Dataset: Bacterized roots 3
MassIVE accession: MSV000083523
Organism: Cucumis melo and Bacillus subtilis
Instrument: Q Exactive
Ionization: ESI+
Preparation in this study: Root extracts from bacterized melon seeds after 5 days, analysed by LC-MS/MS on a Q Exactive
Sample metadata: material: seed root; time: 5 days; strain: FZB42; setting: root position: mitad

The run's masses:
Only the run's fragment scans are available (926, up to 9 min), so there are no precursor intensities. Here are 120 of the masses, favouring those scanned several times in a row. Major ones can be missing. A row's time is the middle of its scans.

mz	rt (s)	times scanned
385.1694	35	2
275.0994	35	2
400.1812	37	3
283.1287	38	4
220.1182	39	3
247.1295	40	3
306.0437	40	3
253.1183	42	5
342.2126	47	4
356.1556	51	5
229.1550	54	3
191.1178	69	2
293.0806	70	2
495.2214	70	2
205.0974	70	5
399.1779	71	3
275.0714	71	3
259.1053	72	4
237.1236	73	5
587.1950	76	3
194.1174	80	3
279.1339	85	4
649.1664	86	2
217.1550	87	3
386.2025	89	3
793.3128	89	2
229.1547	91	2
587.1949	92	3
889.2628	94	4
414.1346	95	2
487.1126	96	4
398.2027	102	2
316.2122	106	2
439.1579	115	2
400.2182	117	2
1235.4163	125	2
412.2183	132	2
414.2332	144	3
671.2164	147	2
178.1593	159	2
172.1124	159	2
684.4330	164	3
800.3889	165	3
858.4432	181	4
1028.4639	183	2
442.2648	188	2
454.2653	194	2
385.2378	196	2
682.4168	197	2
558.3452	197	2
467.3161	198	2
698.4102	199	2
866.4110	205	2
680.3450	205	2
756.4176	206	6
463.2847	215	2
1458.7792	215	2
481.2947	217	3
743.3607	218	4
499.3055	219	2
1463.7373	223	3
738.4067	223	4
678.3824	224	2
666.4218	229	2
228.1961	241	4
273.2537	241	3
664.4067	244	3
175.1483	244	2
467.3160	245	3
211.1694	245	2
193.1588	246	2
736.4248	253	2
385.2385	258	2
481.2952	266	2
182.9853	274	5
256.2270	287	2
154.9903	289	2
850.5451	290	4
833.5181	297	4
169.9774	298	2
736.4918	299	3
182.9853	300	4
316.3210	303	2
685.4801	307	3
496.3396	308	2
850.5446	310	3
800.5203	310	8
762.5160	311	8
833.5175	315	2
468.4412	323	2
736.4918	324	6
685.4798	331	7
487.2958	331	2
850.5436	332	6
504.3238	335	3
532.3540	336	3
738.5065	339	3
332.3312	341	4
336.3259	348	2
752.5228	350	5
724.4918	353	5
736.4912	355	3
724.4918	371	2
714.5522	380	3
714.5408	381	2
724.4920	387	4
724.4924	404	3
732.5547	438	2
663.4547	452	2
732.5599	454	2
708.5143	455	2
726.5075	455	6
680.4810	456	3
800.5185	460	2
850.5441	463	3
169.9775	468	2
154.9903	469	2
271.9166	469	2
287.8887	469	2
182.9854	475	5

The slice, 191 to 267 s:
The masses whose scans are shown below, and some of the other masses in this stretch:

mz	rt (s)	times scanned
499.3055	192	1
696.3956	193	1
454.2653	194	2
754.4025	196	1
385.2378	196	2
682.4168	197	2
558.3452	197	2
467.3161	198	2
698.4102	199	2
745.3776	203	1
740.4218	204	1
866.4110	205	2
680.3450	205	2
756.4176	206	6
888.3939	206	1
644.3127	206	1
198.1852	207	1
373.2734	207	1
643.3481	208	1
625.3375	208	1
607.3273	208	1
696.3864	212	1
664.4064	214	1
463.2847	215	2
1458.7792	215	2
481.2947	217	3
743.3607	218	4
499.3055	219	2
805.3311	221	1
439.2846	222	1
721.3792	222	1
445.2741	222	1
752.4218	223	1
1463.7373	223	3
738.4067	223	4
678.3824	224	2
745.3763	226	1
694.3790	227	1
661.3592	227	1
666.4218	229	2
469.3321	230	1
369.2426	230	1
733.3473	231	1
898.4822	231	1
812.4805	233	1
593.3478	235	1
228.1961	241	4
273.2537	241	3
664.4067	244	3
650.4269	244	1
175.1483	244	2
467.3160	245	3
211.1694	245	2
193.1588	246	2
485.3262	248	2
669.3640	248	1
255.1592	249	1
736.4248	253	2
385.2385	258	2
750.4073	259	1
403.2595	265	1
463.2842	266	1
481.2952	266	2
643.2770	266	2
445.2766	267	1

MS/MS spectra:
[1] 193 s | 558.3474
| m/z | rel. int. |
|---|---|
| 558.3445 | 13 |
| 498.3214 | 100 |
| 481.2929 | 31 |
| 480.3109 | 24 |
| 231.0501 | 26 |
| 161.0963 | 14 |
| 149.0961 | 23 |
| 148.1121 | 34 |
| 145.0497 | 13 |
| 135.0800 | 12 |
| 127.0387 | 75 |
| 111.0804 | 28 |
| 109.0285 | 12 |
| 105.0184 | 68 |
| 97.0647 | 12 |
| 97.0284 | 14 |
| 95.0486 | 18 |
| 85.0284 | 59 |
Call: Small ions: 149.0961 C10H13O+, 148.1121 C10H14N+, 145.0497 C6H9O4+, 127.0387 C6H7O3+, 111.0804 C7H11O+, 109.0285 C6H5O2+, 105.0184 C3H5O4+, 97.0647 C6H9O+, 97.0284 C5H5O2+, 85.0284 C4H5O2+. No formula scored well. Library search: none.

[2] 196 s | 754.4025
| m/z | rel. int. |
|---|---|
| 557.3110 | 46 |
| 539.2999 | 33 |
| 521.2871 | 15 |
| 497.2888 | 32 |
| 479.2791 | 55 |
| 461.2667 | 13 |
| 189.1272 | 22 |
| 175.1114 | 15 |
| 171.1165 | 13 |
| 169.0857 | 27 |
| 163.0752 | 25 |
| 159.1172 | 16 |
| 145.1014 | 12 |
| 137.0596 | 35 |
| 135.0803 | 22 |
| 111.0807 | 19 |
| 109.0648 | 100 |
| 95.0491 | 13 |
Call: C38H60NO14+; most likely C38H56O14 as [M+NH4]+. No structure assigned.
Annotated peaks: m/z 557.3110 C32H45O8+ | m/z 497.2888 C30H41O6+ | m/z 189.1272 C13H17O+ | m/z 175.1114 C12H15O+ | m/z 171.1165 C13H15+ | m/z 169.0857 C9H13O3+ | m/z 163.0752 C10H11O2+ | m/z 159.1172 C12H15+ | m/z 145.1014 C11H13+ | m/z 137.0596 C8H9O2+ | m/z 135.0803 C9H11O+ | m/z 111.0807 C7H11O+ | m/z 109.0648 C7H9O+ | m/z 95.0491 C6H7O+

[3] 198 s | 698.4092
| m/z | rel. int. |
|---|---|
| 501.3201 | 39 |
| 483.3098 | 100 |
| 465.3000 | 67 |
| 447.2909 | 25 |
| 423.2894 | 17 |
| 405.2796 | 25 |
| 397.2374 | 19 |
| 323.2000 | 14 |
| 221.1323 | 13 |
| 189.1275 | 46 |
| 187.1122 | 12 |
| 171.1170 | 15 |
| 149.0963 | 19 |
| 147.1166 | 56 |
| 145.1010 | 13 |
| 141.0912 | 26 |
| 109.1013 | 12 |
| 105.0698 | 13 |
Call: The ion is C36H60NO12+.
Annotated peaks: m/z 501.3201 C30H45O6+ | m/z 323.2000 C22H27O2+ | m/z 221.1323 C17H17+ | m/z 189.1275 C13H17O+ | m/z 187.1122 C13H15O+ | m/z 171.1170 C13H15+ | m/z 149.0963 C10H13O+ | m/z 147.1166 C11H15+ | m/z 145.1010 C11H13+ | m/z 141.0912 C8H13O2+ | m/z 109.1013 C8H13+ | m/z 105.0698 C8H9+

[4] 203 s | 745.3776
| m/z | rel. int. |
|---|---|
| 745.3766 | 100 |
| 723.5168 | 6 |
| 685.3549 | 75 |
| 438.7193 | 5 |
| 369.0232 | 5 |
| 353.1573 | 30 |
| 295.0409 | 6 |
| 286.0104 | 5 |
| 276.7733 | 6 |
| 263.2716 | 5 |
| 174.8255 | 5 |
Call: Tentatively CC(=O)OC(C)(C)C=CC(=O)C(C)(O)C1C(O)CC2(C)C3CC=C4C(CC(OC5OC(CO)C(O)C(O)C5O)C(O)C4(C)C)C3(C)C(=O)CC12C or a related isomer (C38H58O13, [M+Na]+). Likely class: Steroids and steroid derivatives.
Annotated peaks: m/z 745.3766 C38H58NaO13+ (precursor) | m/z 685.3549 C36H54NaO11+ | m/z 353.1573 C16H26NaO7+
Ranked candidates for C38H58O13 [M+Na]+: CC(=O)OC(C)(C)C=CC(=O)C(C)(O)C1C(O)CC2(C)C3CC=C4C(CC(OC5OC(CO)C(O)C(O)C5O)C(O)C4(C)C)C3(C)C(=O)CC12C (0.26) | CC(=O)OC(C)(C)C=CC(=O)C(C)(O)C1C(O)CC2(C)C3CC=C4C(CC(O)C(OC5OC(CO)C(O)C(O)C5O)C4(C)C)C3(C)C(=O)CC12C (in silico) (0.03) | something else (0.71)

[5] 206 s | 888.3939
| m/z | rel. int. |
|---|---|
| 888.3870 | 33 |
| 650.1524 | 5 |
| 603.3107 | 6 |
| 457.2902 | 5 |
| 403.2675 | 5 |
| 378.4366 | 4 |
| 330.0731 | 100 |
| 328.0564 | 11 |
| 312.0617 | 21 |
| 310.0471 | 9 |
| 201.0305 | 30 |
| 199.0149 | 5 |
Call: C42H63N3NaO14S+; most likely C42H63N3O14S as [M+Na]+. No structure assigned.

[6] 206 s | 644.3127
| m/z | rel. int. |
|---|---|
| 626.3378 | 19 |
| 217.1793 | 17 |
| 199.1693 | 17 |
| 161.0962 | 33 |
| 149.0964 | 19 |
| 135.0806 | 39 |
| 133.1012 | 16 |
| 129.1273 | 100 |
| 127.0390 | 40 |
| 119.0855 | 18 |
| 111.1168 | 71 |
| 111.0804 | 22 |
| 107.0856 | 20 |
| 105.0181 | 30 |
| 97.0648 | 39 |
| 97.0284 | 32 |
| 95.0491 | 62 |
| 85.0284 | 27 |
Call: Ion formula probably C27H50NO16+.
Annotated peaks: m/z 217.1793 C12H25O3+ | m/z 199.1693 C12H23O2+ | m/z 161.0962 C11H13O+ | m/z 149.0964 C10H13O+ | m/z 135.0806 C9H11O+ | m/z 133.1012 C10H13+ | m/z 129.1273 C8H17O+ | m/z 127.0390 C6H7O3+ | m/z 119.0855 C9H11+ | m/z 111.1168 C8H15+ | m/z 111.0804 C7H11O+ | m/z 107.0856 C8H11+ | m/z 105.0181 C3H5O4+ | m/z 97.0648 C6H9O+ | m/z 97.0284 C5H5O2+ | m/z 95.0491 C6H7O+ | m/z 85.0284 C4H5O2+

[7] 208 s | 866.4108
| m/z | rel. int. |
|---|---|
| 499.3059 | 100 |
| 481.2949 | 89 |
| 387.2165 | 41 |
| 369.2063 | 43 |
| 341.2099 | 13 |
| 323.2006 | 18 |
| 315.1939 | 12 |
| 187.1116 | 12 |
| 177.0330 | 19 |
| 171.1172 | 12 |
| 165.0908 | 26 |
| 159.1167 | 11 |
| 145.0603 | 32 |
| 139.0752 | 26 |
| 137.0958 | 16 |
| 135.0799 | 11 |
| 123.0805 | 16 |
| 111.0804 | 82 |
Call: Elutes with scan 5, and together they fit one molecule, C42H63N3O14S, as [M+Na]+ there and [M+H]+ here. The ion is then C42H64N3O14S+.
Annotated peaks: m/z 315.1939 C18H25N3O2+• | m/z 187.1116 C13H15O+ | m/z 171.1172 C13H15+ | m/z 165.0908 C10H13O2+ | m/z 159.1167 C12H15+ | m/z 145.0603 C5H9N2O3+ | m/z 139.0752 C8H11O2+ | m/z 137.0958 C9H13O+ | m/z 135.0799 C9H11O+ | m/z 123.0805 C8H11O+ | m/z 111.0804 C7H11O+
Ranked candidates for C42H63N3O14S [M+H]+: CC(=O)OC(C)(C)C(CC(=O)C(C)(O)C1C(O)CC2(C)C3CC=C4C(CC(O)C(=O)C4(C)C)C3(C)C(=O)CC12C)SCC(NC(=O)CCC(N)C(=O)O)C(=O)NCC(=O)O (in silico) (0.15) | something else (0.85)

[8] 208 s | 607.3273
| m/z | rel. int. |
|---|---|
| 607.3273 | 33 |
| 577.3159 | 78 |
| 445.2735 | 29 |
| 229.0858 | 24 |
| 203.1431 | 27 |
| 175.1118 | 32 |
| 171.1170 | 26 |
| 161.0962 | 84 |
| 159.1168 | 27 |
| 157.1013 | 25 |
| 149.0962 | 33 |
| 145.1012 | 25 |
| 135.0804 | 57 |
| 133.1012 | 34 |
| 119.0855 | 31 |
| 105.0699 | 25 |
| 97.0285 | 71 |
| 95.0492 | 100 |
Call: Ion formula probably C36H47O8+. This ion alone may not settle the call.
Annotated peaks: m/z 607.3273 C36H47O8+ (precursor) | m/z 577.3159 C35H45O7+ | m/z 445.2735 C30H37O3+ | m/z 229.0858 C14H13O3+ | m/z 203.1431 C14H19O+ | m/z 175.1118 C12H15O+ | m/z 171.1170 C13H15+ | m/z 161.0962 C11H13O+ | m/z 159.1168 C12H15+ | m/z 157.1013 C12H13+ | m/z 149.0962 C10H13O+ | m/z 145.1012 C11H13+ | m/z 135.0804 C9H11O+ | m/z 133.1012 C10H13+ | m/z 119.0855 C9H11+ | m/z 105.0699 C8H9+ | m/z 97.0285 C5H5O2+ | m/z 95.0492 C6H7O+

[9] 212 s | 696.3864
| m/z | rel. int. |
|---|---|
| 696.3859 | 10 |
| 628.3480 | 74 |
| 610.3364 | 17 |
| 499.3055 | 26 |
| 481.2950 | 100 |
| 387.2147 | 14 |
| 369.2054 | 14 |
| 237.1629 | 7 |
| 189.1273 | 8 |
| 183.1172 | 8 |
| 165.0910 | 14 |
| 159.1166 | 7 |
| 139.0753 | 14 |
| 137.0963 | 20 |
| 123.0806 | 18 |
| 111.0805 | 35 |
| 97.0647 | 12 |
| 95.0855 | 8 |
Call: Small ions: 159.1166 C12H15+, 137.0963 C9H13O+, 123.0806 C8H11O+, 111.0805 C7H11O+, 97.0647 C6H9O+, 95.0855 C7H11+. Formula candidates: C36H59NO10P+, score 0.23. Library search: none.

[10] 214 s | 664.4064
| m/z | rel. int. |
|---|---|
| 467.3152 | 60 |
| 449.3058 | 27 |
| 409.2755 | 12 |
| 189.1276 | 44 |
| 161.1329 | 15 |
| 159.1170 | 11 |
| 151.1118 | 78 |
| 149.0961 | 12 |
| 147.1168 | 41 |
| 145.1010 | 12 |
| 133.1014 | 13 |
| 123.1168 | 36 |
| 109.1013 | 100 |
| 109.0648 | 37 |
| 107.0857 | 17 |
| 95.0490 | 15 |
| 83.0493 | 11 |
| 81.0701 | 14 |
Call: C36H58NO10+; most likely C36H54O10 as [M+NH4]+. No structure assigned.
Annotated peaks: m/z 467.3152 C30H43O4+ | m/z 189.1276 C13H17O+ | m/z 161.1329 C12H17+ | m/z 159.1170 C12H15+ | m/z 151.1118 C10H15O+ | m/z 149.0961 C10H13O+ | m/z 147.1168 C11H15+ | m/z 145.1010 C11H13+ | m/z 133.1014 C10H13+ | m/z 123.1168 C9H15+ | m/z 109.1013 C8H13+ | m/z 109.0648 C7H9O+ | m/z 107.0857 C8H11+ | m/z 95.0490 C6H7O+ | m/z 83.0493 C5H7O+ | m/z 81.0701 C6H9+

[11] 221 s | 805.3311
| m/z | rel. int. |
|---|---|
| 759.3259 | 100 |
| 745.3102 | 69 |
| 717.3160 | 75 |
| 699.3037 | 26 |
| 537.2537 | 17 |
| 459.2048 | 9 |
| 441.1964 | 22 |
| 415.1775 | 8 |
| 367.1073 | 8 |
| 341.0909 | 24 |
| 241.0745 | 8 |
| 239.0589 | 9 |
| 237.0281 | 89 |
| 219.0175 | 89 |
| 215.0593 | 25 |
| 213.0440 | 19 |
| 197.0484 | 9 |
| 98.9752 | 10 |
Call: Losses from the precursor: CH2O2 to 759.3259, C2H4O2 to 745.3102. No formula scored well. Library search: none.

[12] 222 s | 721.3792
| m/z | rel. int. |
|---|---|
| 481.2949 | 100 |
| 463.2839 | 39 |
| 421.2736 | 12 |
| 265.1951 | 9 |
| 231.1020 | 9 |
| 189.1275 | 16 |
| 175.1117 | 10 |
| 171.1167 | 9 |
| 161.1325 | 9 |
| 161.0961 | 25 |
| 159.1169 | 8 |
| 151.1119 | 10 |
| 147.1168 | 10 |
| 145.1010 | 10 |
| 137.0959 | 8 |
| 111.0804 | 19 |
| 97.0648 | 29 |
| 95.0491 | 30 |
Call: Putatively Cucurbitacin B 2-O-beta-D-glucoside (C38H56O13, [M+H]+): CC(=O)OC(C)(C)C=CC(=O)C(C)(O)C1C(O)CC2(C)C3CC=C4C(CC(OC5OC(CO)C(O)C(O)C5O)C(=O)C4(C)C)C3(C)C(=O)CC12C A positional isomer or stereoisomer could give the same spectrum. (Lipids and lipid-like molecules > Steroids and steroid derivatives).
Annotated peaks: m/z 481.2949 C30H41O5+ | m/z 463.2839 C30H39O4+ | m/z 421.2736 C28H37O3+ | m/z 265.1951 C20H25+ | m/z 231.1020 C14H15O3+ | m/z 189.1275 C13H17O+ | m/z 175.1117 C12H15O+ | m/z 171.1167 C13H15+ | m/z 161.1325 C12H17+ | m/z 161.0961 C11H13O+ | m/z 159.1169 C12H15+ | m/z 151.1119 C10H15O+ | m/z 147.1168 C11H15+ | m/z 145.1010 C11H13+ | m/z 137.0959 C9H13O+ | m/z 111.0804 C7H11O+ | m/z 97.0648 C6H9O+ | m/z 95.0491 C6H7O+

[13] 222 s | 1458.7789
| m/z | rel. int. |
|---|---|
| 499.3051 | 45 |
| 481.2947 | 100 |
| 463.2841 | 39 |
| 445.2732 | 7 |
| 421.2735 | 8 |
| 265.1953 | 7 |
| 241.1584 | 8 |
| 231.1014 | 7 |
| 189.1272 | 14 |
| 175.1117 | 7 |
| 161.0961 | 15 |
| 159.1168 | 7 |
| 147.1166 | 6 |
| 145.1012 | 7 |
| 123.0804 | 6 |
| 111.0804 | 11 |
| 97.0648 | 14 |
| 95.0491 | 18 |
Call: Tentatively Cucurbitacin B 2-O-beta-D-glucoside, CC(=O)OC(C)(C)C=CC(=O)C(C)(O)C1C(O)CC2(C)C3CC=C4C(CC(OC5OC(CO)C(O)C(O)C5O)C(=O)C4(C)C)C3(C)C(=O)CC12C or a related isomer (C38H56O13, [2M+NH4]+). Likely class: Steroids and steroid derivatives. This ion alone may not settle the call.
Annotated peaks: m/z 499.3051 C30H43O6+ | m/z 481.2947 C30H41O5+ | m/z 463.2841 C30H39O4+ | m/z 445.2732 C30H37O3+ | m/z 421.2735 C28H37O3+ | m/z 265.1953 C20H25+ | m/z 241.1584 C17H21O+ | m/z 231.1014 C14H15O3+ | m/z 189.1272 C13H17O+ | m/z 175.1117 C12H15O+ | m/z 161.0961 C11H13O+ | m/z 159.1168 C12H15+ | m/z 147.1166 C11H15+ | m/z 145.1012 C11H13+ | m/z 123.0804 C8H11O+ | m/z 111.0804 C7H11O+ | m/z 97.0648 C6H9O+ | m/z 95.0491 C6H7O+

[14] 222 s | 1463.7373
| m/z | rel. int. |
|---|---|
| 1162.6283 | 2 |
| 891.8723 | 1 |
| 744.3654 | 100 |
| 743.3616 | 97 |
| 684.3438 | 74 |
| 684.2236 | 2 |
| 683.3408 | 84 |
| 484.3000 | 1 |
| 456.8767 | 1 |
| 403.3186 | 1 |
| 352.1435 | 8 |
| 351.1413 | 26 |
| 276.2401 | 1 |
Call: Appears at about the same time as scan 12, and the two masses fit one molecule, C38H56O13, as [M+H]+ there and [2M+Na]+ here. The ion is then C76H112NaO26+.

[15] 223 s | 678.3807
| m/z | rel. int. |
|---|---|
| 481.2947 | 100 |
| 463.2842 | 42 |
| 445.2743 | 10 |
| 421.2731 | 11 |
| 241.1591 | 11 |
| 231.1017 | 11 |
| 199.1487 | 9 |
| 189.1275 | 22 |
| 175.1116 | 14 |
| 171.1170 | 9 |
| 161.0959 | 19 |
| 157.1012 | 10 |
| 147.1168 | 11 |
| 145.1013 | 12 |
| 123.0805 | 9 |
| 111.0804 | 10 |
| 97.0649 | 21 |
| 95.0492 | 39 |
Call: Small ions: 171.1170 C13H15+, 157.1012 C12H13+, 147.1168 C11H15+, 145.1013 C11H13+, 123.0805 C8H11O+, 111.0804 C7H11O+, 97.0649 C6H9O+, 95.0492 C6H7O+. Formula candidates: C43H52NO6+, score 0.12. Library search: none.

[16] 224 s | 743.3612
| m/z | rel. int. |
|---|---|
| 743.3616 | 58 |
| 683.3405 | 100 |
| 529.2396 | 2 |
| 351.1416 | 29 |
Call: Appears at about the same time as scan 12, and together they fit one molecule, C38H56O13, as [M+H]+ there and [M+Na]+ here. [M+Na]+ of C38H56O13; probably Cucurbitacin B 2-O-beta-D-glucoside, CC(=O)OC(C)(C)C=CC(=O)C(C)(O)C1C(O)CC2(C)C3CC=C4C(CC(OC5OC(CO)C(O)C(O)C5O)C(=O)C4(C)C)C3(C)C(=O)CC12C or a near isomer.
Annotated peaks: m/z 743.3616 C38H56NaO13+ (precursor) | m/z 683.3405 C36H52NaO11+ | m/z 351.1416 C16H24NaO7+
Ranked candidates for C38H56O13 [M+Na]+: Cucurbitacin B 2-O-beta-D-glucoside, CC(=O)OC(C)(C)C=CC(=O)C(C)(O)C1C(O)CC2(C)C3CC=C4C(CC(OC5OC(CO)C(O)C(O)C5O)C(=O)C4(C)C)C3(C)C(=O)CC12C (0.49) | CC(=O)OC(C)(C)C=CC(=O)C(C)(O)C1C(OC2OC(CO)C(O)C(O)C2O)CC2(C)C3CC=C4C(CC(O)C(=O)C4(C)C)C3(C)C(=O)CC12C (0.05) | CC(=O)OC(C)(C)C=CC(=O)C(C)(O)C1C(O)CC2(C)C3CC=C4C(CC5OC6OC(CO)C(O)C(O)C6OC5(O)C4(C)C)C3(C)C(=O)CC12C (0.05) | something else (0.41)

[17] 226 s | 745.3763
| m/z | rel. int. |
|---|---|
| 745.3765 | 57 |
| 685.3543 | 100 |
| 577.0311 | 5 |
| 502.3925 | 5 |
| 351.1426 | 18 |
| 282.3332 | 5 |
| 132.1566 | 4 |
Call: [M+Na]+ of C38H58O13; probably Arvenin II, CC(=O)OC(C)(C)CCC(=O)C(C)(O)C1C(O)CC2(C)C3CC=C4C(CC(OC5OC(CO)C(O)C(O)C5O)C(=O)C4(C)C)C3(C)C(=O)CC12C or a near isomer. Likely class: Steroids and steroid derivatives.
Annotated peaks: m/z 745.3765 C38H58NaO13+ (precursor) | m/z 685.3543 C36H54NaO11+
Ranked candidates for C38H58O13 [M+Na]+: Arvenin II, CC(=O)OC(C)(C)CCC(=O)C(C)(O)C1C(O)CC2(C)C3CC=C4C(CC(OC5OC(CO)C(O)C(O)C5O)C(=O)C4(C)C)C3(C)C(=O)CC12C (0.48) | something else (0.52)

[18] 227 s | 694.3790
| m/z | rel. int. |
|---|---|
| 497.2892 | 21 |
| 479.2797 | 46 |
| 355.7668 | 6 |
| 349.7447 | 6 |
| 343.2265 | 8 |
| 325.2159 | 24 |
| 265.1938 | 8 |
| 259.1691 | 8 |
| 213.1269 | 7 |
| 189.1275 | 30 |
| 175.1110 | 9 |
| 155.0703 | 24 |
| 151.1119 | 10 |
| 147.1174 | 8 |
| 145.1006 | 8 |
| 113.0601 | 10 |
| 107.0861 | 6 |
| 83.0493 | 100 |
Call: Small ions: 155.0703 C8H11O3+, 151.1119 C10H15O+, 147.1174 C11H15+, 113.0601 C6H9O2+, 107.0861 C8H11+, 83.0493 C5H7O+. No formula scored well. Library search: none.

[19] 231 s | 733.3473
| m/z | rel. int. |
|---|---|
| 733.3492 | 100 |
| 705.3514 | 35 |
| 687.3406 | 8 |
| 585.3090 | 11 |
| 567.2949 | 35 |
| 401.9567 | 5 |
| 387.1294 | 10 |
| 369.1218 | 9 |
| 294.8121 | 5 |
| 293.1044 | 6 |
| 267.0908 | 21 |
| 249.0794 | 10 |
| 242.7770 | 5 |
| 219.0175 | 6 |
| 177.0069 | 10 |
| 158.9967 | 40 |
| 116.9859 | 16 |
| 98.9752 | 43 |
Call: Losses from the precursor: CO to 705.3514, CH2O2 to 687.3406. No formula scored well. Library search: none.

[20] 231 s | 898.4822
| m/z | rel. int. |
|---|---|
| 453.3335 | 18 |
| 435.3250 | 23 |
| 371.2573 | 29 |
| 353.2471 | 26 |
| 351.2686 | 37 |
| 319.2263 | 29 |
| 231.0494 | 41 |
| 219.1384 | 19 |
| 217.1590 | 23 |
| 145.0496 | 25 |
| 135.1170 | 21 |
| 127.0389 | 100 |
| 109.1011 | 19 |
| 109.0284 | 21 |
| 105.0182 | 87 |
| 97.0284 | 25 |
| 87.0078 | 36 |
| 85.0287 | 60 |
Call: C45H72NO17+; most likely C45H68O17 as [M+NH4]+. No structure assigned.
Annotated peaks: m/z 435.3250 C30H43O2+ | m/z 371.2573 C24H35O3+ | m/z 353.2471 C24H33O2+ | m/z 351.2686 C25H35O+ | m/z 319.2263 C20H31O3+ | m/z 231.0494 C9H11O7+ | m/z 219.1384 C14H19O2+ | m/z 217.1590 C15H21O+ | m/z 145.0496 C6H9O4+ | m/z 135.1170 C10H15+ | m/z 127.0389 C6H7O3+ | m/z 109.1011 C8H13+ | m/z 109.0284 C6H5O2+ | m/z 105.0182 C3H5O4+ | m/z 97.0284 C5H5O2+ | m/z 87.0078 C3H3O3+ | m/z 85.0287 C4H5O2+

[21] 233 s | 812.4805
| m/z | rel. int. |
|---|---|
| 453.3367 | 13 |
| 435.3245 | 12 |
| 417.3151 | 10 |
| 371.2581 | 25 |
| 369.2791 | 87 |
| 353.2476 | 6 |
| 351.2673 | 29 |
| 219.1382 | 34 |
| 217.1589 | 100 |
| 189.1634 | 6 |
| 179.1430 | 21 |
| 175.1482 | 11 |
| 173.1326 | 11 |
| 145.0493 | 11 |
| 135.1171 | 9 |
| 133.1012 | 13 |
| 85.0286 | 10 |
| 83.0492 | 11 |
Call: C42H70NO14+; most likely C42H66O14 as [M+NH4]+. No structure assigned.
Annotated peaks: m/z 453.3367 C30H45O3+ | m/z 435.3245 C30H43O2+ | m/z 417.3151 C30H41O+ | m/z 371.2581 C24H35O3+ | m/z 369.2791 C25H37O2+ | m/z 353.2476 C24H33O2+ | m/z 351.2673 C25H35O+ | m/z 219.1382 C14H19O2+ | m/z 217.1589 C15H21O+ | m/z 189.1634 C14H21+ | m/z 179.1430 C12H19O+ | m/z 175.1482 C13H19+ | m/z 173.1326 C13H17+ | m/z 145.0493 C6H9O4+ | m/z 135.1171 C10H15+ | m/z 133.1012 C10H13+ | m/z 85.0286 C4H5O2+ | m/z 83.0492 C5H7O+

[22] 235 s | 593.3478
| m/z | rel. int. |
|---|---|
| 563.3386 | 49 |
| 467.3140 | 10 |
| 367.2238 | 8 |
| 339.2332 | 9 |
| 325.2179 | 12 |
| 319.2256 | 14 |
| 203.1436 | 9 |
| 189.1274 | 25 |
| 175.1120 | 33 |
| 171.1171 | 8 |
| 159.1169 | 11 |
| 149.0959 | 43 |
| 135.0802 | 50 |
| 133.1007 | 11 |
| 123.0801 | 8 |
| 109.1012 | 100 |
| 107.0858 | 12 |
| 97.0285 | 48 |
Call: Ion formula probably C36H49O7+. This ion alone may not settle the call.
Annotated peaks: m/z 563.3386 C35H47O6+ | m/z 467.3140 C30H43O4+ | m/z 319.2256 C20H31O3+ | m/z 203.1436 C14H19O+ | m/z 189.1274 C13H17O+ | m/z 175.1120 C12H15O+ | m/z 171.1171 C13H15+ | m/z 159.1169 C12H15+ | m/z 149.0959 C10H13O+ | m/z 135.0802 C9H11O+ | m/z 133.1007 C10H13+ | m/z 123.0801 C8H11O+ | m/z 109.1012 C8H13+ | m/z 107.0858 C8H11+ | m/z 97.0285 C5H5O2+

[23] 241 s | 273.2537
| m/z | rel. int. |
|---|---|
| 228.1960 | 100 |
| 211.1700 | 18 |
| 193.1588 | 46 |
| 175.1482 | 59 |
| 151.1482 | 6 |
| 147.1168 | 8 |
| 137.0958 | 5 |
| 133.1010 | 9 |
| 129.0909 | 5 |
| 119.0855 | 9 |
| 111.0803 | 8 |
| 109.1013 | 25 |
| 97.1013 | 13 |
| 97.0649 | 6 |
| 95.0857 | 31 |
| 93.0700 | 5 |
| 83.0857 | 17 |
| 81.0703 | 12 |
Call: Losses from the precursor: C2H7N to 228.1960. Small ions: 151.1482 C11H19+, 109.1013 C8H13+, 97.1013 C7H13+, 95.0857 C7H11+, 83.0857 C6H11+, 81.0703 C6H9+. Formula candidates: C15H33N2O2+, score 0.19. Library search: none.

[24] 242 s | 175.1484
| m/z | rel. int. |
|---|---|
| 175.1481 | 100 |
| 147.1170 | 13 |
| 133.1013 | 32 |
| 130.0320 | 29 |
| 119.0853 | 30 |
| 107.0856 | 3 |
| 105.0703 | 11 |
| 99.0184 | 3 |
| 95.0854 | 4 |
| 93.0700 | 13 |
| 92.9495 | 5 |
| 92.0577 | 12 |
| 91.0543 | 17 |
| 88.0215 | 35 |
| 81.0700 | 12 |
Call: The ion is C13H19+.
Annotated peaks: m/z 175.1481 C13H19+ (precursor) | m/z 147.1170 C11H15+ | m/z 133.1013 C10H13+ | m/z 119.0853 C9H11+ | m/z 107.0856 C8H11+ | m/z 105.0703 C8H9+ | m/z 95.0854 C7H11+ | m/z 93.0700 C7H9+ | m/z 91.0543 C7H7+ | m/z 81.0700 C6H9+
Ranked candidates for C13H20O [M+H-H2O]+: 2,5,5-trimethyl-1,3,6,7-tetrahydronaphthalen-2-ol, CC1(O)CC=C2C(=CCCC2(C)C)C1 (0.12) | CC1=CC2=CC(O)CC(C)(C)C2CC1 (in silico) (0.03) | something else (0.85)

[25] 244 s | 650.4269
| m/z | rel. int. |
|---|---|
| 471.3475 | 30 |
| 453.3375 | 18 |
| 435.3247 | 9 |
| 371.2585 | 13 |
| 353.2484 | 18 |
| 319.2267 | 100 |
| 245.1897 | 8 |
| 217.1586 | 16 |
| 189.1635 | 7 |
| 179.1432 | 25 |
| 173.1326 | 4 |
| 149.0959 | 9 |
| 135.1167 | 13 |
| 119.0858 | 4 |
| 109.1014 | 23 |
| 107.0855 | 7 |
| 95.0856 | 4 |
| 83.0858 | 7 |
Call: C36H60NO9+; most likely C36H56O9 as [M+NH4]+. No structure assigned.
Annotated peaks: m/z 471.3475 C30H47O4+ | m/z 453.3375 C30H45O3+ | m/z 371.2585 C24H35O3+ | m/z 353.2484 C24H33O2+ | m/z 319.2267 C20H31O3+ | m/z 245.1897 C17H25O+ | m/z 217.1586 C15H21O+ | m/z 189.1635 C14H21+ | m/z 179.1432 C12H19O+ | m/z 173.1326 C13H17+ | m/z 149.0959 C10H13O+ | m/z 135.1167 C10H15+ | m/z 119.0858 C9H11+ | m/z 109.1014 C8H13+ | m/z 107.0855 C8H11+ | m/z 95.0856 C7H11+ | m/z 83.0858 C6H11+
Ranked candidates for C36H56O9 [M+NH4]+: CC(C)=CC1CC(C)(O)C2C(CC3(C)C4CC=C5C(CCC(OC6OC(CO)C(O)C(O)C6O)C5(C)C)C4(C)C(=O)CC23C)O1 (in silico) (0.14) | something else (0.86)

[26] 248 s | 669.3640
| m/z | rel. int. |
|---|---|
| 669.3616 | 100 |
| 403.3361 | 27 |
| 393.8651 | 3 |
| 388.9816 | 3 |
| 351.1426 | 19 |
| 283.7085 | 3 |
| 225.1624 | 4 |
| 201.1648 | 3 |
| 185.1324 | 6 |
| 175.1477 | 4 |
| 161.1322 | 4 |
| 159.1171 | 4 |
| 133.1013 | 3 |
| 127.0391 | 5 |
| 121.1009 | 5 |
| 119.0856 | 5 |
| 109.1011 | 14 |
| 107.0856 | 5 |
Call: C36H54NaO10+; most likely C36H54O10 as [M+Na]+. No structure assigned. This ion alone may not settle the call.
Annotated peaks: m/z 669.3616 C36H54NaO10+ (precursor) | m/z 403.3361 C30H43+ | m/z 201.1648 C15H21+ | m/z 185.1324 C14H17+ | m/z 175.1477 C13H19+ | m/z 161.1322 C12H17+ | m/z 159.1171 C12H15+ | m/z 133.1013 C10H13+ | m/z 127.0391 C6H7O3+ | m/z 121.1009 C9H13+ | m/z 119.0856 C9H11+ | m/z 109.1011 C8H13+ | m/z 107.0856 C8H11+

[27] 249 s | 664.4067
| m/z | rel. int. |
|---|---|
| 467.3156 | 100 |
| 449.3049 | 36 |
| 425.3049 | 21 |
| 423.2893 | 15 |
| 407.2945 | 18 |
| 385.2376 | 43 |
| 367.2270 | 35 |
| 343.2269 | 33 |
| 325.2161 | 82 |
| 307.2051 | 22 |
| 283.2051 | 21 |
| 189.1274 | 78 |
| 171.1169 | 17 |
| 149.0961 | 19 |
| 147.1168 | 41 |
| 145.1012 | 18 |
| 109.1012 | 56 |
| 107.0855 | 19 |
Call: Appears at about the same time as scan 26, and the two masses fit one molecule, C36H54O10, as [M+Na]+ there and [M+NH4]+ here. The ion is then C36H58NO10+.
Annotated peaks: m/z 467.3156 C30H43O4+ | m/z 425.3049 C28H41O3+ | m/z 423.2893 C28H39O3+ | m/z 407.2945 C28H39O2+ | m/z 385.2376 C24H33O4+ | m/z 367.2270 C24H31O3+ | m/z 343.2269 C22H31O3+ | m/z 325.2161 C22H29O2+ | m/z 307.2051 C22H27O+ | m/z 283.2051 C20H27O+ | m/z 189.1274 C13H17O+ | m/z 171.1169 C13H15+ | m/z 149.0961 C10H13O+ | m/z 147.1168 C11H15+ | m/z 145.1012 C11H13+ | m/z 109.1012 C8H13+ | m/z 107.0855 C8H11+
Ranked candidates for C36H54O10 [M+NH4]+: CC(C)=CC1CC(C)(O)C2C(CC3(C)C4CC=C5C(CC(OC6OC(CO)C(O)C(O)C6O)C(=O)C5(C)C)C4(C)C(=O)CC23C)O1 (in silico) (0.12) | something else (0.88)

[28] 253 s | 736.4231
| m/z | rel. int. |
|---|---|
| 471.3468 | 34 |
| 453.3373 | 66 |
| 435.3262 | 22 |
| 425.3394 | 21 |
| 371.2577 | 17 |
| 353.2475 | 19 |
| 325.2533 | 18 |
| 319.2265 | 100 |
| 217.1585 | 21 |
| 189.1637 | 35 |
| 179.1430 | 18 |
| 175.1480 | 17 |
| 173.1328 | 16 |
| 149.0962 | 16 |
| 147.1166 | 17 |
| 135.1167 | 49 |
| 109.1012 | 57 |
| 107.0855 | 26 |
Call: C39H62NO12+; most likely C39H58O12 as [M+NH4]+. No structure assigned.
Annotated peaks: m/z 471.3468 C30H47O4+ | m/z 453.3373 C30H45O3+ | m/z 435.3262 C30H43O2+ | m/z 371.2577 C24H35O3+ | m/z 353.2475 C24H33O2+ | m/z 325.2533 C23H33O+ | m/z 319.2265 C20H31O3+ | m/z 217.1585 C15H21O+ | m/z 189.1637 C14H21+ | m/z 179.1430 C12H19O+ | m/z 175.1480 C13H19+ | m/z 173.1328 C13H17+ | m/z 149.0962 C10H13O+ | m/z 147.1166 C11H15+ | m/z 135.1167 C10H15+ | m/z 109.1012 C8H13+ | m/z 107.0855 C8H11+

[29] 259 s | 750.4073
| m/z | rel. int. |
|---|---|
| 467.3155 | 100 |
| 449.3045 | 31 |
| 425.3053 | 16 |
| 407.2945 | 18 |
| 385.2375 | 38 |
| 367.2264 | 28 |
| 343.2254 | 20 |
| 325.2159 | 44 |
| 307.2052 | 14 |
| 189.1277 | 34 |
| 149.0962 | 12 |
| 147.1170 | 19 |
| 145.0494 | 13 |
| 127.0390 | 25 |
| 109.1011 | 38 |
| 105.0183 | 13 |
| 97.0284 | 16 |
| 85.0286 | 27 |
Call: C39H60NO13+; most likely C39H56O13 as [M+NH4]+. No structure assigned.
Annotated peaks: m/z 467.3155 C30H43O4+ | m/z 449.3045 C30H41O3+ | m/z 425.3053 C28H41O3+ | m/z 407.2945 C28H39O2+ | m/z 385.2375 C24H33O4+ | m/z 367.2264 C24H31O3+ | m/z 325.2159 C22H29O2+ | m/z 307.2052 C22H27O+ | m/z 189.1277 C13H17O+ | m/z 149.0962 C10H13O+ | m/z 147.1170 C11H15+ | m/z 145.0494 C6H9O4+ | m/z 127.0390 C6H7O3+ | m/z 109.1011 C8H13+ | m/z 105.0183 C3H5O4+ | m/z 97.0284 C5H5O2+ | m/z 85.0286 C4H5O2+
Ranked candidates for C39H56O13 [M+NH4]+: CC(C)=CC1CC(C)(O)C2C(CC3(C)C4CC=C5C(CC(OC6OC(COC(=O)CC(=O)O)C(O)C(O)C6O)C(=O)C5(C)C)C4(C)C(=O)CC23C)O1 (in silico) (0.17) | something else (0.83)

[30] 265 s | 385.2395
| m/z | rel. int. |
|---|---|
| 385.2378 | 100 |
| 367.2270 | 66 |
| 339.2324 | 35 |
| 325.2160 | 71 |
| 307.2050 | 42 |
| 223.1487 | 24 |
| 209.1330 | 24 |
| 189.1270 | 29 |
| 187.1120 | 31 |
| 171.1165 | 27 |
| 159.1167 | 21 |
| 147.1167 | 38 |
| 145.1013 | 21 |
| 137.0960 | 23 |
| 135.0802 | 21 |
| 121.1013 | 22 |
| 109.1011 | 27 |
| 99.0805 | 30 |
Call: Ion formula probably C24H33O4+.
Annotated peaks: m/z 385.2378 C24H33O4+ (precursor) | m/z 367.2270 C24H31O3+ | m/z 339.2324 C23H31O2+ | m/z 325.2160 C22H29O2+ | m/z 307.2050 C22H27O+ | m/z 223.1487 C17H19+ | m/z 209.1330 C16H17+ | m/z 189.1270 C13H17O+ | m/z 187.1120 C13H15O+ | m/z 171.1165 C13H15+ | m/z 159.1167 C12H15+ | m/z 147.1167 C11H15+ | m/z 145.1013 C11H13+ | m/z 137.0960 C9H13O+ | m/z 135.0802 C9H11O+ | m/z 121.1013 C9H13+ | m/z 109.1011 C8H13+ | m/z 99.0805 C6H11O+

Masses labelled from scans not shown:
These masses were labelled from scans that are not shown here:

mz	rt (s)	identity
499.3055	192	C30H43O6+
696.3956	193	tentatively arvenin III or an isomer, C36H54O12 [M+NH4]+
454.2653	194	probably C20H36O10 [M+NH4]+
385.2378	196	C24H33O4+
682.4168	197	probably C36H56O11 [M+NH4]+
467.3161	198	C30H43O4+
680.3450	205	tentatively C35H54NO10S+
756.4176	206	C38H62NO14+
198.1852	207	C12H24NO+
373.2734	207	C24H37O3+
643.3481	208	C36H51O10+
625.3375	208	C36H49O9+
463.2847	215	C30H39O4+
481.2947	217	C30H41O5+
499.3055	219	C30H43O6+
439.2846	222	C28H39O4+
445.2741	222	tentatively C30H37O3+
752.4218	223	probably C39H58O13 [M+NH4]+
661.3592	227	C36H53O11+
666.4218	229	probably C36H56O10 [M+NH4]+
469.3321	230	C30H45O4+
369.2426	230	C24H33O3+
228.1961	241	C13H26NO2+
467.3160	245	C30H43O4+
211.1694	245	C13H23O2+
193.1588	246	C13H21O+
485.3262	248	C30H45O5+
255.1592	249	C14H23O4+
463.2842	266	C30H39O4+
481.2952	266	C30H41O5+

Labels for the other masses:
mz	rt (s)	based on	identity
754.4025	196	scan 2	probably C38H56O14 [M+NH4]+
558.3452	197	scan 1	no label
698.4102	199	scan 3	C36H60NO12+
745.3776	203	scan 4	tentatively CC(=O)OC(C)(C)C=CC(=O)C(C)(O)C1C(O)CC2(C)C3CC=C4C(CC(OC5OC(CO)C(O)C(O)C5O)C(O)C4(C)C)C3(C)C(=O)CC12C or an isomer, C38H58O13 [M+Na]+
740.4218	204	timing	probably [M+NH4]+ of the molecule that gives 745.3776 (C38H58O13)
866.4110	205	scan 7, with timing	probably [M+H]+ of the molecule that gives 888.3939 (C42H63N3O14S)
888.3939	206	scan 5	probably C42H63N3O14S [M+Na]+
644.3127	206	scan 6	tentatively C27H50NO16+
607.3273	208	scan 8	tentatively C36H47O8+
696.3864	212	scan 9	no label
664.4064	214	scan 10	probably C36H54O10 [M+NH4]+
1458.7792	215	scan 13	tentatively Cucurbitacin B 2-O-beta-D-glucoside or an isomer, C38H56O13 [2M+NH4]+
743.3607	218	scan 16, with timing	probably [M+Na]+ of the molecule that gives 721.3792 (putatively Cucurbitacin B 2-O-beta-D-glucoside or an isomer)
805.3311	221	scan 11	no label
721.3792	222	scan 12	putatively Cucurbitacin B 2-O-beta-D-glucoside or an isomer, C38H56O13 [M+H]+
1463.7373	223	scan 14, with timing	probably [2M+Na]+ of the molecule that gives 721.3792 (putatively Cucurbitacin B 2-O-beta-D-glucoside or an isomer)
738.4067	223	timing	probably [M+NH4]+ of the molecule that gives 721.3792 (putatively Cucurbitacin B 2-O-beta-D-glucoside or an isomer)
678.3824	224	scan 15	no label
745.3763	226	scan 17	likely Arvenin II or an isomer, C38H58O13 [M+Na]+
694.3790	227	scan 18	no label
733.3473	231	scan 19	no label
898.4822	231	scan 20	probably C45H68O17 [M+NH4]+
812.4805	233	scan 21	probably C42H66O14 [M+NH4]+
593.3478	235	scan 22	tentatively C36H49O7+
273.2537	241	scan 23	no label
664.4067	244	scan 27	probably C36H54O10 [M+NH4]+
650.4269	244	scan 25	probably C36H56O9 [M+NH4]+
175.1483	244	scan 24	C13H19+
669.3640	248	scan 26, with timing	probably [M+Na]+ of the molecule that gives 664.4067 (C36H54O10)
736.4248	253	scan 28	probably C39H58O12 [M+NH4]+
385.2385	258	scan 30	tentatively C24H33O4+
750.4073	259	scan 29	probably C39H56O13 [M+NH4]+
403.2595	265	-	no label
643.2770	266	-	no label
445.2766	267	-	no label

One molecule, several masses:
- At 203 s, 2 masses probably come from one molecule, tentatively CC(=O)OC(C)(C)C=CC(=O)C(C)(O)C1C(O)CC2(C)C3CC=C4C(CC(OC5OC(CO)C(O)C(O)C5O)C(O)C4(C)C)C3(C)C(=O)CC12C or an isomer (C38H58O13): 745.3776 [M+Na]+ and 740.4218 [M+NH4]+.
- At 206 s, 2 masses probably come from one molecule, C42H63N3O14S: 888.3939 [M+Na]+ and 866.4110 [M+H]+.
- At 222 s, 4 masses probably come from one molecule, putatively Cucurbitacin B 2-O-beta-D-glucoside or an isomer (C38H56O13): 721.3792 [M+H]+, 743.3607 [M+Na]+, 738.4067 [M+NH4]+ and 1463.7373 [2M+Na]+.
- At 244 s, 2 masses probably come from one molecule, C36H54O10: 664.4067 [M+NH4]+ and 669.3640 [M+Na]+.